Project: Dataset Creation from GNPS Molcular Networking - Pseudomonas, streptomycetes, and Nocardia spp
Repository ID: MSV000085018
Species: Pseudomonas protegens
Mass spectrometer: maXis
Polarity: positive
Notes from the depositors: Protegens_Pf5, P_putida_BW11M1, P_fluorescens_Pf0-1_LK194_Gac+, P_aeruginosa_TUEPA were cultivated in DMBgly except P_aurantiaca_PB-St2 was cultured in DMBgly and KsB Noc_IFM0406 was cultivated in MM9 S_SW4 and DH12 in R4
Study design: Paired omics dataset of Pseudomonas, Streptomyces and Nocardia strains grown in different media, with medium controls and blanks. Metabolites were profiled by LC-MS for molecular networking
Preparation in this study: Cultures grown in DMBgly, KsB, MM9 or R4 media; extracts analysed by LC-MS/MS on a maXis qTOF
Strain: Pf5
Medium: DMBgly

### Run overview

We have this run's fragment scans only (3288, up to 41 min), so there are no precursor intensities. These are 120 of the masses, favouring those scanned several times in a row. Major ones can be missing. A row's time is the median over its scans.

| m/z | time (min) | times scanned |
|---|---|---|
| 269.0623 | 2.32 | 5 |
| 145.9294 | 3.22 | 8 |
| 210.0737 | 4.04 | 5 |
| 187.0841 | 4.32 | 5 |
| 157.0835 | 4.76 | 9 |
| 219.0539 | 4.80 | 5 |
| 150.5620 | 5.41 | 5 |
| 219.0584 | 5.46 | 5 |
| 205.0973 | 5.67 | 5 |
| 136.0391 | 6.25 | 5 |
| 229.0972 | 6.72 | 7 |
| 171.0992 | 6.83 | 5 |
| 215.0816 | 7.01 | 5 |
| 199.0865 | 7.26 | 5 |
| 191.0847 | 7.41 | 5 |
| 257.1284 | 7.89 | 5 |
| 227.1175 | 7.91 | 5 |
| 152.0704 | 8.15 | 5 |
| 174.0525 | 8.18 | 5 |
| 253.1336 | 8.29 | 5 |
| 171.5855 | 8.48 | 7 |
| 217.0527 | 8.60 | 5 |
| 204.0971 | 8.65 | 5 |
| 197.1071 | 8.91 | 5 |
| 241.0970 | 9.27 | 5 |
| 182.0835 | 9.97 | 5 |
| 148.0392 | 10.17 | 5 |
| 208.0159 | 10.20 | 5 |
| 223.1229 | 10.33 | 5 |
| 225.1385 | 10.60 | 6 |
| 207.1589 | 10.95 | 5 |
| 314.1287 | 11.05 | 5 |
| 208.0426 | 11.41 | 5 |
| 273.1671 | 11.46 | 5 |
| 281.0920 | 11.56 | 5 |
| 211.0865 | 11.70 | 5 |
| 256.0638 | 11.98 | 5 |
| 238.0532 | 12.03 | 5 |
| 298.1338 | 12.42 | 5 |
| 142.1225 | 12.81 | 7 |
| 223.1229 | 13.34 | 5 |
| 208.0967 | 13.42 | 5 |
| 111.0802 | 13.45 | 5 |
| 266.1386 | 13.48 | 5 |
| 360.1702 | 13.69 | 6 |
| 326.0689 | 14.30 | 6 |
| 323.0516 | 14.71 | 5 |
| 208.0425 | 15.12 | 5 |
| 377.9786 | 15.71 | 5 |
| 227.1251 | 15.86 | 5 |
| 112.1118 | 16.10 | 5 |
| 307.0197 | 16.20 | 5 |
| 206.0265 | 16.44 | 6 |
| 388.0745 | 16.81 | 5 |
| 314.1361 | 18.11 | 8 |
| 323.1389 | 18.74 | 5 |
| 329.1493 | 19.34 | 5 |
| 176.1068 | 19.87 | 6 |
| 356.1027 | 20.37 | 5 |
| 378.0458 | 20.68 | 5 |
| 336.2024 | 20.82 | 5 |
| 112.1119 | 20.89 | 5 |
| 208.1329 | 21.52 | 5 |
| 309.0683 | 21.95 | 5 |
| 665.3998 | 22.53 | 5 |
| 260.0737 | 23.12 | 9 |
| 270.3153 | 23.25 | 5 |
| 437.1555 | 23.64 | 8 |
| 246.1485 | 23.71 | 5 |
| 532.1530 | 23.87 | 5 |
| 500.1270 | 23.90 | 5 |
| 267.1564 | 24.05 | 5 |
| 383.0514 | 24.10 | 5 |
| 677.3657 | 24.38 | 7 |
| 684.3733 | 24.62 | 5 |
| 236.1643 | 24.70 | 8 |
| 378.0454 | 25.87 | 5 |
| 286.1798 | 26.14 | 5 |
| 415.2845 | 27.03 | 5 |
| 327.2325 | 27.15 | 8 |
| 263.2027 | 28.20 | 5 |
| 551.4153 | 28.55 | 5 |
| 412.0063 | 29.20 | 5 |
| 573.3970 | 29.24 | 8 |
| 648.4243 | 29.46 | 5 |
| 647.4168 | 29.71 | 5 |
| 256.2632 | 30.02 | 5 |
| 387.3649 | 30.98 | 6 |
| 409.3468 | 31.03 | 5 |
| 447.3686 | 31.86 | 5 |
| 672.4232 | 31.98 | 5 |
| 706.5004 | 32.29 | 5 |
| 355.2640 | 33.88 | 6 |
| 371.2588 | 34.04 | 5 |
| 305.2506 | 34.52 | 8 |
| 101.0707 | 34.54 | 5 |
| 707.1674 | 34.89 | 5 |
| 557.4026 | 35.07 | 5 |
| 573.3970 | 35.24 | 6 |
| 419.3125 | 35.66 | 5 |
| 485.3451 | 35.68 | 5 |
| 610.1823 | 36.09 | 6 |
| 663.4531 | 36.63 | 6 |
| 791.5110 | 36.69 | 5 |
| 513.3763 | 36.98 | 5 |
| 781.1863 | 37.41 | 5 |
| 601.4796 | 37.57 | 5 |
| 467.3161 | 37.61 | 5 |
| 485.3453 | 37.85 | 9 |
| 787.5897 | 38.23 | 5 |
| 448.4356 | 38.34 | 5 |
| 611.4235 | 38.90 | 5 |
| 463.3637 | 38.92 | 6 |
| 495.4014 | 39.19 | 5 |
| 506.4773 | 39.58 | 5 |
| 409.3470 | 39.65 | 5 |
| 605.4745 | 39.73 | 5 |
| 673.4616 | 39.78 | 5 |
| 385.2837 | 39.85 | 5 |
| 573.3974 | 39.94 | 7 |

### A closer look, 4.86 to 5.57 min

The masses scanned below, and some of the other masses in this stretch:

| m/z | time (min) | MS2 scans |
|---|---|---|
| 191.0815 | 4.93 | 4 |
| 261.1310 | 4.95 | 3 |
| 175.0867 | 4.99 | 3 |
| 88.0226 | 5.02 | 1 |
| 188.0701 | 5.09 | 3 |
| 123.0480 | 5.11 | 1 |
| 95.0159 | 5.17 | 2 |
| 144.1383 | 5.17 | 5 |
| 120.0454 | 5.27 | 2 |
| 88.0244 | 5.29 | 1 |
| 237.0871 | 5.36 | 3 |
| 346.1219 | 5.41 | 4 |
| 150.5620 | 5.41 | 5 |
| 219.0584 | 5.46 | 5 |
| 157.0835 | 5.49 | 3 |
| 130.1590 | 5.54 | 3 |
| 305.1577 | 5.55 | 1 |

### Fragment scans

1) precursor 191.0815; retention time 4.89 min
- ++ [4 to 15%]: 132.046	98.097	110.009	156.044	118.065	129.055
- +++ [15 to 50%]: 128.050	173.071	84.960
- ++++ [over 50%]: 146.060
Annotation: Ion C10H11N2O2+, likely [M+H]+ of C10H10N2O2; structure open.
Assigned peaks: 118.065 C8H8N+ loss of C2H3NO2 | 128.050 C9H6N+ loss of CH5NO2 | 146.060 C9H8NO+ loss of CH3NO | 156.044 C10H6NO+ loss of H2O + NH3 | 173.071 C10H9N2O+ loss of H2O

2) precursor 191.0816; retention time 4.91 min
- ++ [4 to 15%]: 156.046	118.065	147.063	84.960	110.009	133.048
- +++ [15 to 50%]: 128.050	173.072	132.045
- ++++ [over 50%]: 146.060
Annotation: Ion C10H11N2O2+, likely [M+H]+ of C10H10N2O2; structure open.
Assigned peaks: 118.065 C8H8N+ loss of C2H3NO2 | 128.050 C9H6N+ loss of CH5NO2 | 132.045 C8H6NO+ loss of C2H5NO | 146.060 C9H8NO+ loss of CH3NO | 173.072 C10H9N2O+ loss of H2O

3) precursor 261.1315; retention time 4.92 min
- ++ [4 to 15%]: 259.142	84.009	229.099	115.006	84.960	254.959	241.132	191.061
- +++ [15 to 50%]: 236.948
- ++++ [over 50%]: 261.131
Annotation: Tentative composition C10H22NaO6+. Another ion of the same compound would help confirm this.

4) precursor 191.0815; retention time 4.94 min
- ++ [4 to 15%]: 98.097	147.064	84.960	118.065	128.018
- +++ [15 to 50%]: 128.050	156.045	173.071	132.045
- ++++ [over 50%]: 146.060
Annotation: Ion C10H11N2O2+, likely [M+H]+ of C10H10N2O2; structure open.
Assigned peaks: 118.065 C8H8N+ loss of C2H3NO2 | 128.050 C9H6N+ loss of CH5NO2 | 132.045 C8H6NO+ loss of C2H5NO | 146.060 C9H8NO+ loss of CH3NO | 156.045 C10H6NO+ loss of H2O + NH3 | 173.071 C10H9N2O+ loss of H2O

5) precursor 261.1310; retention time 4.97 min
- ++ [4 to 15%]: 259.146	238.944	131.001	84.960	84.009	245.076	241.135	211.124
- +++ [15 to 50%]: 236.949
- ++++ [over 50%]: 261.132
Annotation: Tentative composition C10H22NaO6+. Another ion of the same compound would help confirm this.

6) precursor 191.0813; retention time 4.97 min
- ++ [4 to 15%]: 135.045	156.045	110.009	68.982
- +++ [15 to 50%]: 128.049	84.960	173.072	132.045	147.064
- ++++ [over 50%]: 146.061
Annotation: Tentative composition C10H11N2O2+. The call may need more than this one scan.
Assigned peaks: 128.049 C9H6N+ loss of CH5NO2 | 132.045 C8H6NO+ loss of C2H5NO | 135.045 C8H7O2+ loss of C2H4N2 | 146.061 C9H8NO+ loss of CH3NO | 156.045 C10H6NO+ loss of H2O + NH3 | 173.072 C10H9N2O+ loss of H2O

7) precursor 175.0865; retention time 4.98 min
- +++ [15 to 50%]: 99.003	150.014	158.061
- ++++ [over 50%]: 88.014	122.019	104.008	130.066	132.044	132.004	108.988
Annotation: Composition C10H11N2O+; not identified further. Much of the strong signal is not assigned to this ion.

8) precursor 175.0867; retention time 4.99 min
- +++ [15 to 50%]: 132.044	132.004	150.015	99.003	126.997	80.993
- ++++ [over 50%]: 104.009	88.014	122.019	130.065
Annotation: Composition C10H11N2O+; not identified further. Much of the strong signal is not assigned to this ion.

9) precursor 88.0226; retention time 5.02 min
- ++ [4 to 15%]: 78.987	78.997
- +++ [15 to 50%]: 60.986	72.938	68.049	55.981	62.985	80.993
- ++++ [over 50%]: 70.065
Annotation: Unknown.

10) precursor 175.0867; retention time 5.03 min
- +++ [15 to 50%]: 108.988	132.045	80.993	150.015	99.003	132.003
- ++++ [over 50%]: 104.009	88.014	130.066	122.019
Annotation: Composition C10H11N2O+; not identified further. Much of the strong signal is not assigned to this ion.

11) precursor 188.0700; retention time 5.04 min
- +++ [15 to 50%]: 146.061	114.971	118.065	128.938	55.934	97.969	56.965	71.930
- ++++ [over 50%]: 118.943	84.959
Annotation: Tentative composition C11H10NO2+. Much of the strong signal is not assigned to this ion.

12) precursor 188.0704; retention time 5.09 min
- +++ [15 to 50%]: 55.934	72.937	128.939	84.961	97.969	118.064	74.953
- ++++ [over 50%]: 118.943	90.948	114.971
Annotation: Tentative composition C11H10NO2+. Much of the strong signal is not assigned to this ion.

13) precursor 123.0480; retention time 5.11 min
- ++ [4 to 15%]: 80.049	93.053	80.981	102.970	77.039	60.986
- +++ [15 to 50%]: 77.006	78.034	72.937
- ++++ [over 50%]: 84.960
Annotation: Mass differences fit C2H6O to 77.006.

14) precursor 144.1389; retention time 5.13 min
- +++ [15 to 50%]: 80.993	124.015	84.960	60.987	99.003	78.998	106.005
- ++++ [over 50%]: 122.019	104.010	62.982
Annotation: Ion C8H18NO+, likely [M+H]+ of C8H17NO; structure open. Much of the strong signal is not assigned to this ion.

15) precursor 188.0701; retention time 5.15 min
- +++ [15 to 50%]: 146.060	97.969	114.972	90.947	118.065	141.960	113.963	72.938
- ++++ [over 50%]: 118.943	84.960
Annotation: Tentative composition C11H10NO2+. Much of the strong signal is not assigned to this ion.

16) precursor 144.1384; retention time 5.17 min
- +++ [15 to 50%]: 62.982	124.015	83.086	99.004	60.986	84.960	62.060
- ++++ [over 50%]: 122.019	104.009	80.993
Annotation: Ion C8H18NO+, likely [M+H]+ of C8H17NO; structure open. Much of the strong signal is not assigned to this ion.

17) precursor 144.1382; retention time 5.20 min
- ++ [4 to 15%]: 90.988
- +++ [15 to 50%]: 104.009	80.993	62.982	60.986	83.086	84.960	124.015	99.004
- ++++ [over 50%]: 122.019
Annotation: Ion C8H18NO+, likely [M+H]+ of C8H17NO; structure open. Much of the strong signal is not assigned to this ion.

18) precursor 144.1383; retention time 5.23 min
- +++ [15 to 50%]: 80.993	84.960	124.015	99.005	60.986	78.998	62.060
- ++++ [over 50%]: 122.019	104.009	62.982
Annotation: Ion C8H18NO+, likely [M+H]+ of C8H17NO; structure open. Much of the strong signal is not assigned to this ion.

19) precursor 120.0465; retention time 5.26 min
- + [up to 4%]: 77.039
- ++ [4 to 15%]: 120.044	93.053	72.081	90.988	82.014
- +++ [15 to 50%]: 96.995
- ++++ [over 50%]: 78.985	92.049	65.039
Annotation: Ion C7H6NO+, likely [M+H]+ of C7H5NO; structure open. Much of the strong signal is not assigned to this ion.

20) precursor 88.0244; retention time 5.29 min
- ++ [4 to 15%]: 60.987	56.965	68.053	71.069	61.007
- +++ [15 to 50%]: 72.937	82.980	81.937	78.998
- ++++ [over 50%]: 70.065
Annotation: No annotation.

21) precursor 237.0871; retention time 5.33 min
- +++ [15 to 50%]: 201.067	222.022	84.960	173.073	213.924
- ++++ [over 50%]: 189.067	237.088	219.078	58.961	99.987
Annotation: Mass differences fit H2O to 219.078, 2 H2O to 201.067, CH2O2 + H2O to 173.073.

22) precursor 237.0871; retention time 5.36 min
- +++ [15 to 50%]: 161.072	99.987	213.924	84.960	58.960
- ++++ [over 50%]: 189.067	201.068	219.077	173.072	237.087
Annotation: Ion C11H13N2O4+, likely [M+H]+ of C11H12N2O4; structure open. Likely class: Diazanaphthalenes.
Assigned peaks: 161.072 C9H9N2O+ loss of C2H4O3 | 173.072 C10H9N2O+ loss of CH2O2 + H2O | 189.067 C10H9N2O2+ loss of CH4O2 | 219.077 C11H11N2O3+ loss of H2O | 237.087 C11H13N2O4+ precursor
Ranked candidates for C11H12N2O4 [M+H]+: OCC(O)C(O)c1nc(O)c2ccccc2n1 (in silico): 10% | none of these: 90%

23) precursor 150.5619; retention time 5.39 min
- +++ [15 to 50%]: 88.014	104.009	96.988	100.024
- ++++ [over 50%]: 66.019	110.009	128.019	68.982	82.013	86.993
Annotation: Unknown.

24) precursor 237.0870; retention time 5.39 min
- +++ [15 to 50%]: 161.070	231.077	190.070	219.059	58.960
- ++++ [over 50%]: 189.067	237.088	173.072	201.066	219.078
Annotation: Ion C11H13N2O4+, likely [M+H]+ of C11H12N2O4; structure open. Likely class: Diazanaphthalenes.
Assigned peaks: 161.070 C9H9N2O+ loss of C2H4O3 | 173.072 C10H9N2O+ loss of CH2O2 + H2O | 189.067 C10H9N2O2+ loss of CH4O2 | 201.066 C11H9N2O2+ loss of 2 H2O | 219.078 C11H11N2O3+ loss of H2O | 237.088 C11H13N2O4+ precursor
Ranked candidates for C11H12N2O4 [M+H]+: OCC(O)C(O)c1nc(O)c2ccccc2n1 (in silico): 10% | none of these: 90%

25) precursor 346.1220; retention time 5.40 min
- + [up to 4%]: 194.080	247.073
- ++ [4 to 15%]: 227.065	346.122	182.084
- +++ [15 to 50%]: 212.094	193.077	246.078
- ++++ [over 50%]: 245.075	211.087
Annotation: Candidate ion formulas, none certain: C17H20N3O3S+ 0.72. The first would be C17H19N3O3S as [M+H]+. Assuming C17H20N3O3S+: assigned ions: 245.075 C13H13N2OS+, 227.065 C13H11N2S+, 211.087 C13H11N2O+, 193.077 C13H9N2+.

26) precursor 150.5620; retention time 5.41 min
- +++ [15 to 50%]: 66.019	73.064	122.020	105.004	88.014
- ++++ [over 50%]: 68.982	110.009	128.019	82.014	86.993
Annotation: Unknown.

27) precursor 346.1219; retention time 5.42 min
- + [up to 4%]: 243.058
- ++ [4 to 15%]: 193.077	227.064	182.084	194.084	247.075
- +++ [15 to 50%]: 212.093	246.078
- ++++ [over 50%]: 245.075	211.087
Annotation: Candidate ion formulas, none certain: C17H20N3O3S+ 0.52. The first would be C17H19N3O3S as [M+H]+. Assuming C17H20N3O3S+: assigned ions: 245.075 C13H13N2OS+, 227.064 C13H11N2S+, 211.087 C13H11N2O+.

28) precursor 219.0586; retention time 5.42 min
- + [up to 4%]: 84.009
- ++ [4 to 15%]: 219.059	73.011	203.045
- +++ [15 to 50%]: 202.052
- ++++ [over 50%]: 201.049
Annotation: Ion C11H11N2OS+, likely [M+H]+ of C11H10N2OS; structure open.
Assigned peaks: 73.011 C3H5S+ | 201.049 C11H9N2S+ loss of H2O | 219.059 C11H11N2OS+ precursor

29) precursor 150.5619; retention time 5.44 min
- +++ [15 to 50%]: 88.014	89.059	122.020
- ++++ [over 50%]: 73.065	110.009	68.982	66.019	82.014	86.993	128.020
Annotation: Not annotated.

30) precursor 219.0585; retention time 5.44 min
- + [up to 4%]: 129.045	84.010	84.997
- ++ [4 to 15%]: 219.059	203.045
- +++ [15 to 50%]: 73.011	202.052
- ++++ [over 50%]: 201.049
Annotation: Ion C11H11N2OS+, likely [M+H]+ of C11H10N2OS; structure open.
Assigned peaks: 73.011 C3H5S+ | 201.049 C11H9N2S+ loss of H2O | 219.059 C11H11N2OS+ precursor

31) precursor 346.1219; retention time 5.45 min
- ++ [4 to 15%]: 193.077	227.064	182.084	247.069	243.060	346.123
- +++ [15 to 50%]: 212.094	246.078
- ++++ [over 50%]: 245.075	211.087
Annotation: Candidate ion formulas, none certain: C17H20N3O3S+ 0.55. The first would be C17H19N3O3S as [M+H]+. Assuming C17H20N3O3S+: peaks explained: 245.075 C13H13N2OS+, 243.060 C13H11N2OS+, 227.064 C13H11N2S+, 211.087 C13H11N2O+, 193.077 C13H9N2+.

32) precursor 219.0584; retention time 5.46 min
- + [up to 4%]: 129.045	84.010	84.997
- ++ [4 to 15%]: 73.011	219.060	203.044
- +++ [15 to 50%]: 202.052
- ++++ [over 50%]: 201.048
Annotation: Ion C11H11N2OS+, likely [M+H]+ of C11H10N2OS; structure open.
Assigned peaks: 73.011 C3H5S+ | 201.048 C11H9N2S+ loss of H2O | 219.060 C11H11N2OS+ precursor

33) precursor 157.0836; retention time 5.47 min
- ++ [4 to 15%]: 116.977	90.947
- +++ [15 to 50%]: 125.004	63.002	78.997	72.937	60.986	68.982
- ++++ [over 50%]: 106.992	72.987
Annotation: Not annotated.

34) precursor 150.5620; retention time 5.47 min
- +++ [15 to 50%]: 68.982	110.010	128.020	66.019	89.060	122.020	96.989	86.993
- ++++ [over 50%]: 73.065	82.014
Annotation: Unknown.

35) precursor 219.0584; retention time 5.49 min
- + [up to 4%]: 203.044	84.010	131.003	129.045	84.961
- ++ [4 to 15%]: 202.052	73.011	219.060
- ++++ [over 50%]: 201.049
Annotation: Ion C11H11N2OS+, likely [M+H]+ of C11H10N2OS; structure open.
Assigned peaks: 73.011 C3H5S+ | 201.049 C11H9N2S+ loss of H2O | 219.060 C11H11N2OS+ precursor

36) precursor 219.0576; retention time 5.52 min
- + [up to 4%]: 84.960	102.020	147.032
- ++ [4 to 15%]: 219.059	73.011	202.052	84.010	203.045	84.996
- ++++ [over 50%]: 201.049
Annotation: Ion C11H11N2OS+, likely [M+H]+ of C11H10N2OS; structure open.
Assigned peaks: 73.011 C3H5S+ | 201.049 C11H9N2S+ loss of H2O | 219.059 C11H11N2OS+ precursor

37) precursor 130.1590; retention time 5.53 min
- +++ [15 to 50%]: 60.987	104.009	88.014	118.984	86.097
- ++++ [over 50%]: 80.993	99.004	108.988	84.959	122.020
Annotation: Tentative composition C8H20N+. A better scan would help confirm this. Much of the strong signal is not assigned to this ion.

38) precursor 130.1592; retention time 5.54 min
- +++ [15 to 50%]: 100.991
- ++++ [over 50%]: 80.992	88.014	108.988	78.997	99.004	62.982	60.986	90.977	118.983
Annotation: Tentative composition C8H20N+. A better scan would help confirm this. Much of the strong signal is not assigned to this ion.

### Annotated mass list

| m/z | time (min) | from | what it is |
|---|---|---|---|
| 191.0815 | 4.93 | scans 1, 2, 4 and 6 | probably C10H10N2O2 [M+H]+ |
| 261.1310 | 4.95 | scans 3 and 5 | tentatively C10H22NaO6+ |
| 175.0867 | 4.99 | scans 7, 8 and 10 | probably C10H11N2O+ (the spectrum may be mixed) |
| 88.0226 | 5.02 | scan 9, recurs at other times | unlabelled (perhaps background, or a peak's tail) |
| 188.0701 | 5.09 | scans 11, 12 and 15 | tentatively C11H10NO2+ (the spectrum may be mixed) |
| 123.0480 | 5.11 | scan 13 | unlabelled |
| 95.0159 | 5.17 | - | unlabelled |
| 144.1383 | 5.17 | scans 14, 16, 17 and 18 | probably C8H17NO [M+H]+ (the spectrum may be mixed) |
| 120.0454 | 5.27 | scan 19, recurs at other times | probably C7H5NO [M+H]+ (the spectrum may be mixed) (perhaps background, or a peak's tail) |
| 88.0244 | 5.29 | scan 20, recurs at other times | unlabelled (perhaps background, or a peak's tail) |
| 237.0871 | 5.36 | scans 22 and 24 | probably C11H12N2O4 [M+H]+ |
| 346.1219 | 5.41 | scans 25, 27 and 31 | unlabelled |
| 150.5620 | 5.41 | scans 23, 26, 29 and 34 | unlabelled |
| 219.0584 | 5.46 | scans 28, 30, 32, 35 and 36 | probably C11H10N2OS [M+H]+ |
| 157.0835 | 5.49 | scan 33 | unlabelled |
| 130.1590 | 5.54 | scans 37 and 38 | tentatively C8H20N+ (the spectrum may be mixed) |
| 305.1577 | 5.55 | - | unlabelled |